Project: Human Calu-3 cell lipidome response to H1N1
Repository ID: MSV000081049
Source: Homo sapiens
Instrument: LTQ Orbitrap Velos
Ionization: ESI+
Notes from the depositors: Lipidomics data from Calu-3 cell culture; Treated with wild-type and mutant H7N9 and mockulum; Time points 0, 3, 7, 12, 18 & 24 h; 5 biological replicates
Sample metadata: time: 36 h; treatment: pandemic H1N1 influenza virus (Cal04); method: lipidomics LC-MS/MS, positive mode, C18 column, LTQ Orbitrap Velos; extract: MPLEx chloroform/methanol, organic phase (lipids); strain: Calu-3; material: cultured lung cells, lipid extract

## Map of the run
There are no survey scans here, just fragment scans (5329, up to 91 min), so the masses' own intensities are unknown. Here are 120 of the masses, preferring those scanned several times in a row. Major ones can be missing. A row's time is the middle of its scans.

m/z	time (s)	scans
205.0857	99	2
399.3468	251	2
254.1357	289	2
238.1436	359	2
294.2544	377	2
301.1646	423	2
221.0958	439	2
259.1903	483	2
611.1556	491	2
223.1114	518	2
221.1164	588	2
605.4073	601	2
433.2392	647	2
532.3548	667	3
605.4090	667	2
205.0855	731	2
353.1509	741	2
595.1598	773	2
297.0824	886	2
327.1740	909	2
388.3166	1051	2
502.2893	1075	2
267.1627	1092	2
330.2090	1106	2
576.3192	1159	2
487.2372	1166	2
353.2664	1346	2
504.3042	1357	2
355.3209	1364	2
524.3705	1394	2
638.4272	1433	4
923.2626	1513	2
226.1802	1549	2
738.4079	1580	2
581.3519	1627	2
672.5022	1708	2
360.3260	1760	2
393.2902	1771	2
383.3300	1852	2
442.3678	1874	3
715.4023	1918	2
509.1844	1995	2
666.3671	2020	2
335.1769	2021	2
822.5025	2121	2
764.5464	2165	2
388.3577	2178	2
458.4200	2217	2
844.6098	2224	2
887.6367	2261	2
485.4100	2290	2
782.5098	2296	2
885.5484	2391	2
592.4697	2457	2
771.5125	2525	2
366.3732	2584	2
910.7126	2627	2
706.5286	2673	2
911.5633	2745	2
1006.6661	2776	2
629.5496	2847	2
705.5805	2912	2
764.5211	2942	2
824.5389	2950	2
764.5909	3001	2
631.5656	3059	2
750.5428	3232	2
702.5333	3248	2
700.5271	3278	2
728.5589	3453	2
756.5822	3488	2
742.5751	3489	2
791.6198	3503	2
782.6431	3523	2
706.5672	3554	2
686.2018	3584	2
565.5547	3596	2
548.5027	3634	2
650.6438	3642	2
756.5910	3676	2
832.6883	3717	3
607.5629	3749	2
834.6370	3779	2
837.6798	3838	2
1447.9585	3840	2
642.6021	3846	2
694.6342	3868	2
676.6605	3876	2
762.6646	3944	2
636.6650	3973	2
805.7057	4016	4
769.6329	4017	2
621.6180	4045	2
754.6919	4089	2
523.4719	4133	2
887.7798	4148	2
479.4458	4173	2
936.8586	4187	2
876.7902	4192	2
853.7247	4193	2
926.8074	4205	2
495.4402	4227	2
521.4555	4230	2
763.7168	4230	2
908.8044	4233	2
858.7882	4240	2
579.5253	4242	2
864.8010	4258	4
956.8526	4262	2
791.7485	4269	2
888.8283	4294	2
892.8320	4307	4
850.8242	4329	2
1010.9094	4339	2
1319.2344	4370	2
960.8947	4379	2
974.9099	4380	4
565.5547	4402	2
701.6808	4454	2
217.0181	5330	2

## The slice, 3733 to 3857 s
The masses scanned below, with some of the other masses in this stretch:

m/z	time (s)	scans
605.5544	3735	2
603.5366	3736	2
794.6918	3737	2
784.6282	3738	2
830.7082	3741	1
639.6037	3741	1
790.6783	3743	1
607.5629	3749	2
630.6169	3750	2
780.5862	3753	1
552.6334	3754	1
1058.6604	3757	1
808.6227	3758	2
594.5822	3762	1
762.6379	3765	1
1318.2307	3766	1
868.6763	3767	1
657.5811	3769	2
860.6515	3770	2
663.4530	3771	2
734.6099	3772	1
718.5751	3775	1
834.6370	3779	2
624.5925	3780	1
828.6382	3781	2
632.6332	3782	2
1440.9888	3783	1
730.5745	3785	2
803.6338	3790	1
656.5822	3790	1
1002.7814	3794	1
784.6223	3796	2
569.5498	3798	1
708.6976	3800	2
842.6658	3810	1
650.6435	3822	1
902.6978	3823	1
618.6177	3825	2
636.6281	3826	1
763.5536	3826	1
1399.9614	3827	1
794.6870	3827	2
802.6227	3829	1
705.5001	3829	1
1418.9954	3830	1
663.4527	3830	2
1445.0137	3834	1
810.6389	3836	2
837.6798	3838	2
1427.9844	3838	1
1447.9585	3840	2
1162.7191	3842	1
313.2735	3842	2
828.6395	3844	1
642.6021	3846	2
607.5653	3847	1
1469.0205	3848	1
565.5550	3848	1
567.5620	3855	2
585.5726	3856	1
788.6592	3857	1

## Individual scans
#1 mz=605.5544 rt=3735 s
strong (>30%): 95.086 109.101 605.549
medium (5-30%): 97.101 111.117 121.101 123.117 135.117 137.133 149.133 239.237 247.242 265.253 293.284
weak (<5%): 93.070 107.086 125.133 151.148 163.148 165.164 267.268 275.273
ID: The ion is C39H73O4+. Confidence 1.00. Class: Glycerolipids.

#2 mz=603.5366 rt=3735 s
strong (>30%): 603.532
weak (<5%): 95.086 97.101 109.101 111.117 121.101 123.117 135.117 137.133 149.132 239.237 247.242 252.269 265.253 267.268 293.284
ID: Small ions: 135.117 C10H15+, 123.117 C9H15+, 109.101 C8H13+, 97.101 C7H13+, 95.086 C7H11+. Tentative formulas, best first: C39H71O4+ 0.56. If right, neutral C39H70O4, [M+H]+. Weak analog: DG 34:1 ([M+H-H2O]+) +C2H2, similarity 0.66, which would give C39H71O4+.

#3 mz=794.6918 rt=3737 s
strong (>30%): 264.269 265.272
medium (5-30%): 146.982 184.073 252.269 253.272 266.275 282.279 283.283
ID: Ion C48H92NO7+, likely [M+H-H2O]+ of C48H93NO8; structure open. Confidence 0.94.

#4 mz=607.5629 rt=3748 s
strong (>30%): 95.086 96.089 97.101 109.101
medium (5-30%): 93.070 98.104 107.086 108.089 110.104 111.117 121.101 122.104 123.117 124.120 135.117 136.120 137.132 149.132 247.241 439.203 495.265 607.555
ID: Small ions: 135.117 C10H15+, 121.101 C9H13+, 109.101 C8H13+, 97.101 C7H13+, 95.086 C7H11+. Tentative formulas, best first: C39H75O4+ 0.15. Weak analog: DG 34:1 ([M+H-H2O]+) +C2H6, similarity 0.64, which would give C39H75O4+.

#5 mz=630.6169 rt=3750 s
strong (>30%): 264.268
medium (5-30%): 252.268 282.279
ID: Ion C42H80NO2+, likely [M+H-H2O]+ of C42H81NO3; structure open. Confidence 1.00. Class: Sphingolipids.

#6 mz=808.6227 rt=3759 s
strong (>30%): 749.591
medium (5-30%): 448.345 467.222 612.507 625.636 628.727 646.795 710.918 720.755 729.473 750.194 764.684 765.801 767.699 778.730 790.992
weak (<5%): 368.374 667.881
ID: Ion formula probably C47H87NO7P+. This scan alone may not settle the call.

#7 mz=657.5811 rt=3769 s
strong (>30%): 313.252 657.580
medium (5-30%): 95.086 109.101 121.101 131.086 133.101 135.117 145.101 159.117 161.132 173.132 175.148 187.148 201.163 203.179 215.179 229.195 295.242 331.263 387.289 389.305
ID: The ion is C43H77O4+. Confidence 1.00. Class: Glycerolipids.

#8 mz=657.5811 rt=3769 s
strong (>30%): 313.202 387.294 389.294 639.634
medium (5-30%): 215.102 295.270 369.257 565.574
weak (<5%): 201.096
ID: The ion is C43H77O4+. This scan alone may not settle the call. Some main peaks are unassigned, so the spectrum may be mixed.

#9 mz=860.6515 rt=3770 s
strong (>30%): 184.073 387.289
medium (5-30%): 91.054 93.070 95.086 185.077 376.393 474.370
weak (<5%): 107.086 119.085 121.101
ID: The ion is C51H91NO7P+. Confidence 0.93. Class: Glycerophospholipids.

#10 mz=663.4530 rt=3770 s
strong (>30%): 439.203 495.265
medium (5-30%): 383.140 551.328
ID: Likely Tris(2,4-di-tert-butylphenyl)phosphate, CC(C)(C)c1ccc(OP(=O)(Oc2ccc(C(C)(C)C)cc2C(C)(C)C)Oc2ccc(C(C)(C)C)cc2C(C)(C)C)c(C(C)(C)C)c1 or a close isomer (C42H63O4P, [M+H]+). Confidence 0.83. Class: Organic phosphoric acids and derivatives.
Possible structures for C42H63O4P [M+H]+ (probability):
- Tris(2,4-di-tert-butylphenyl)phosphate, CC(C)(C)c1ccc(OP(=O)(Oc2ccc(C(C)(C)C)cc2C(C)(C)C)Oc2ccc(C(C)(C)C)cc2C(C)(C)C)c(C(C)(C)C)c1 (0.43)
- tris(3,5-ditert-butylphenyl) phosphate, CC(C)(C)c1cc(OP(=O)(Oc2cc(C(C)(C)C)cc(C(C)(C)C)c2)Oc2cc(C(C)(C)C)cc(C(C)(C)C)c2)cc(C(C)(C)C)c1 (0.03)
- not listed (0.54)

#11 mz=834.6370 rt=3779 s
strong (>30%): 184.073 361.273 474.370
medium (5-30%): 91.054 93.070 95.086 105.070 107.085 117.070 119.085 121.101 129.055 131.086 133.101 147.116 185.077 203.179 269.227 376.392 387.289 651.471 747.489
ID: The ion is C49H89NO7P+. Confidence 0.93. Class: Glycerophospholipids.

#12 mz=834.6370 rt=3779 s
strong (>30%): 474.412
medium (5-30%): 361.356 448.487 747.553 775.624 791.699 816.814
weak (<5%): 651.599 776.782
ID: Ion formula probably C49H89NO7P+.

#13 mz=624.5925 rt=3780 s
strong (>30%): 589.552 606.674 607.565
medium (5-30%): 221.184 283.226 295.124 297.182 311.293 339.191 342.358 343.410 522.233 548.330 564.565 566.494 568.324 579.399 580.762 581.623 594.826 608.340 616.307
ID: The ion is C39H78NO4+. Confidence 0.97.

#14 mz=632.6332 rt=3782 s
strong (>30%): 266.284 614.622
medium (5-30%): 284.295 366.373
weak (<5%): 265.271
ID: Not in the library, but it fragments like Cer 42:1;O2 offset by -18.0106 = -H2O. 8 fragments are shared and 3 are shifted. That gives C42H82NO2+. Reads as water lost: an anhydro form, or an in-source dehydration ion of the same compound. Treat the relationship as a lead only.

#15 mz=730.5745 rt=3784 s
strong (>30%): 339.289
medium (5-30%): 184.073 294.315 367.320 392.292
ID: The ion is C41H81NO7P+. Confidence 0.99. Class: Glycerophospholipids.

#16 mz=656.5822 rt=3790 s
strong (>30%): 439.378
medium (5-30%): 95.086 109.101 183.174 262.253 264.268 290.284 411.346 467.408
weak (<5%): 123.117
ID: Level 3: TG 36:0 | C39H74O6 | [M+NH4]+.

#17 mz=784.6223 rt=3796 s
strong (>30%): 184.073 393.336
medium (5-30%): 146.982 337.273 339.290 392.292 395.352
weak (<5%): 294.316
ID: The ion is C45H87NO7P+. Confidence 0.97. Class: Glycerophospholipids.

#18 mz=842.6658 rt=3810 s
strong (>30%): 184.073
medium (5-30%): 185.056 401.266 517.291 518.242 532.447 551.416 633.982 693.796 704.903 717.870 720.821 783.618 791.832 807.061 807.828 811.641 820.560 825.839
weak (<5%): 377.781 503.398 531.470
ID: Level 3: PC 40:2 | C48H92NO8P | [M+H]+. Only the total of carbons and double bonds is known.

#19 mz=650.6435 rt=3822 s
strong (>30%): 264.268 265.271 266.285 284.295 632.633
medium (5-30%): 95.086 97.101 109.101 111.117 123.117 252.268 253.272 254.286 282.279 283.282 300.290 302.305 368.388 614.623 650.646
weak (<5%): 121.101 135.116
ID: ceramide; Cer 18:1;O2/24:0; C42H83NO3; [M+H]+.

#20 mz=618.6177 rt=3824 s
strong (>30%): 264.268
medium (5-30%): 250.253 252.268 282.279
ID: Fragments are those of a ceramide. Mass fits Cer 18:1;O2/23:0, C41H81NO3, as [M+H-H2O]+.

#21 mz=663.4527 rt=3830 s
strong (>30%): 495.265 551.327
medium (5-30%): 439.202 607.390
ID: Putatively Tris(2,4-di-tert-butylphenyl)phosphate (C42H63O4P, [M+H]+): CC(C)(C)c1ccc(OP(=O)(Oc2ccc(C(C)(C)C)cc2C(C)(C)C)Oc2ccc(C(C)(C)C)cc2C(C)(C)C)c(C(C)(C)C)c1. Compound class: Organic phosphoric acids and derivatives.

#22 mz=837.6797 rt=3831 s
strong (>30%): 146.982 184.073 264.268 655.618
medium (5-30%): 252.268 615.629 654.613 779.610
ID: The ion is C47H95N2NaO6P+. Confidence 0.96.

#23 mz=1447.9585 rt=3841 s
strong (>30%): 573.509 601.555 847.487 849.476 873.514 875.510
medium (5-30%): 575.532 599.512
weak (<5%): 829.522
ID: Ion formula probably C79H142NaO17P2+. Another ion of the same compound would help confirm this. Some main peaks are unassigned, so the spectrum may be mixed.

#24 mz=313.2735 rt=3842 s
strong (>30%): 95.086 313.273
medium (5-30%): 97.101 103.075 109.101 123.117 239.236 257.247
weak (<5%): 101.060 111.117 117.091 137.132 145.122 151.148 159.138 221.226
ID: The ion is C19H37O3+. Confidence 1.00. Class: Glycerolipids.

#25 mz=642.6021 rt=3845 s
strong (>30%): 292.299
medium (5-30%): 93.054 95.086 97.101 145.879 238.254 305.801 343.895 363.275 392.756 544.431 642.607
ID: Ion formula probably C39H80NO5+. Confidence 0.77.

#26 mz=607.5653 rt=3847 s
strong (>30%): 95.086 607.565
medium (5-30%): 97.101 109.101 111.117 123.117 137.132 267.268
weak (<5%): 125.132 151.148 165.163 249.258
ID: The ion is C39H75O4+. Confidence 1.00. Class: Glycerolipids.

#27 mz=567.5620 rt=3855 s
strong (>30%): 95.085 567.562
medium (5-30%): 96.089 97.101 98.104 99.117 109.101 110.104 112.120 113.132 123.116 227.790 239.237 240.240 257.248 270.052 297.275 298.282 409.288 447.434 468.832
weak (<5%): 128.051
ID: Small ions: 123.116 C9H15+, 109.101 C8H13+, 99.117 C7H15+, 97.101 C7H13+, 95.085 C7H11+.

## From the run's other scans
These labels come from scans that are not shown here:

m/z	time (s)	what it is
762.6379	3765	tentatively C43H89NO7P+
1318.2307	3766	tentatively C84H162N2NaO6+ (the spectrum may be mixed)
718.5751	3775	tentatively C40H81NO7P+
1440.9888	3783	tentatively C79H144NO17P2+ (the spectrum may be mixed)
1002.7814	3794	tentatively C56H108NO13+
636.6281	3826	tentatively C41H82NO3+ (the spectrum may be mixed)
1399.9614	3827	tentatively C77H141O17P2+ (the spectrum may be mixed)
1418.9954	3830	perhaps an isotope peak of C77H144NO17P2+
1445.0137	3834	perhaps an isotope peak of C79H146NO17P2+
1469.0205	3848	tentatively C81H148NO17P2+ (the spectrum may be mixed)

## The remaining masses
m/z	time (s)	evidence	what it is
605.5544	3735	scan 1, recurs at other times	C39H73O4+ (perhaps background, or a peak's tail)
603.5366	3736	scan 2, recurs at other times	unknown (perhaps background, or a peak's tail)
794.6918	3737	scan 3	probably C48H93NO8 [M+H-H2O]+
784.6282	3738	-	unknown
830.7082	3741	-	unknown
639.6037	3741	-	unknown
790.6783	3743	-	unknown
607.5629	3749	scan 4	unknown
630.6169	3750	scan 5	probably C42H81NO3 [M+H-H2O]+
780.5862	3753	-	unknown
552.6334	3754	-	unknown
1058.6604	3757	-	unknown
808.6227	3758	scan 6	tentatively C47H87NO7P+
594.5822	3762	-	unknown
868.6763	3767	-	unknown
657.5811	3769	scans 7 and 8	C43H77O4+
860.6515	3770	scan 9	C51H91NO7P+
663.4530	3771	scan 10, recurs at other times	likely Tris(2,4-di-tert-butylphenyl)phosphate or an isomer, C42H63O4P [M+H]+, usually a lab contaminant (perhaps background, or a peak's tail)
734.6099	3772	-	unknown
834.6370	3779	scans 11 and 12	C49H89NO7P+
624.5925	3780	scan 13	C39H78NO4+
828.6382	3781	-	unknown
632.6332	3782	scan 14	C42H82NO2+
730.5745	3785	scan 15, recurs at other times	C41H81NO7P+ (perhaps background, or a peak's tail)
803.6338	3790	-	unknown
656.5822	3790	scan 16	TG 36:0, C39H74O6 [M+NH4]+
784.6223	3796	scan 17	C45H87NO7P+
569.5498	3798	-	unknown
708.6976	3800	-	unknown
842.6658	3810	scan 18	PC 40:2, C48H92NO8P [M+H]+
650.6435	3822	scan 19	Cer 18:1;O2/24:0, C42H83NO3 [M+H]+
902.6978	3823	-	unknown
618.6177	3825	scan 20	Cer 18:1;O2/23:0, C41H81NO3 [M+H-H2O]+
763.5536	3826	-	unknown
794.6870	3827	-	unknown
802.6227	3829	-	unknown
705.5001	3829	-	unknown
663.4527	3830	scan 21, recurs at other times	putatively Tris(2,4-di-tert-butylphenyl)phosphate, C42H63O4P [M+H]+, usually a lab contaminant (perhaps background, or a peak's tail)
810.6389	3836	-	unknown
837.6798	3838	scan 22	C47H95N2NaO6P+
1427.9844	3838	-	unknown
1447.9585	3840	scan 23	tentatively C79H142NaO17P2+ (the spectrum may be mixed)
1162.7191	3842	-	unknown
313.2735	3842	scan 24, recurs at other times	C19H37O3+ (perhaps background, or a peak's tail)
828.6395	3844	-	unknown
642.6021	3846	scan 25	tentatively C39H80NO5+
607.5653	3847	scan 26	C39H75O4+
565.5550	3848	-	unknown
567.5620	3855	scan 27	unknown
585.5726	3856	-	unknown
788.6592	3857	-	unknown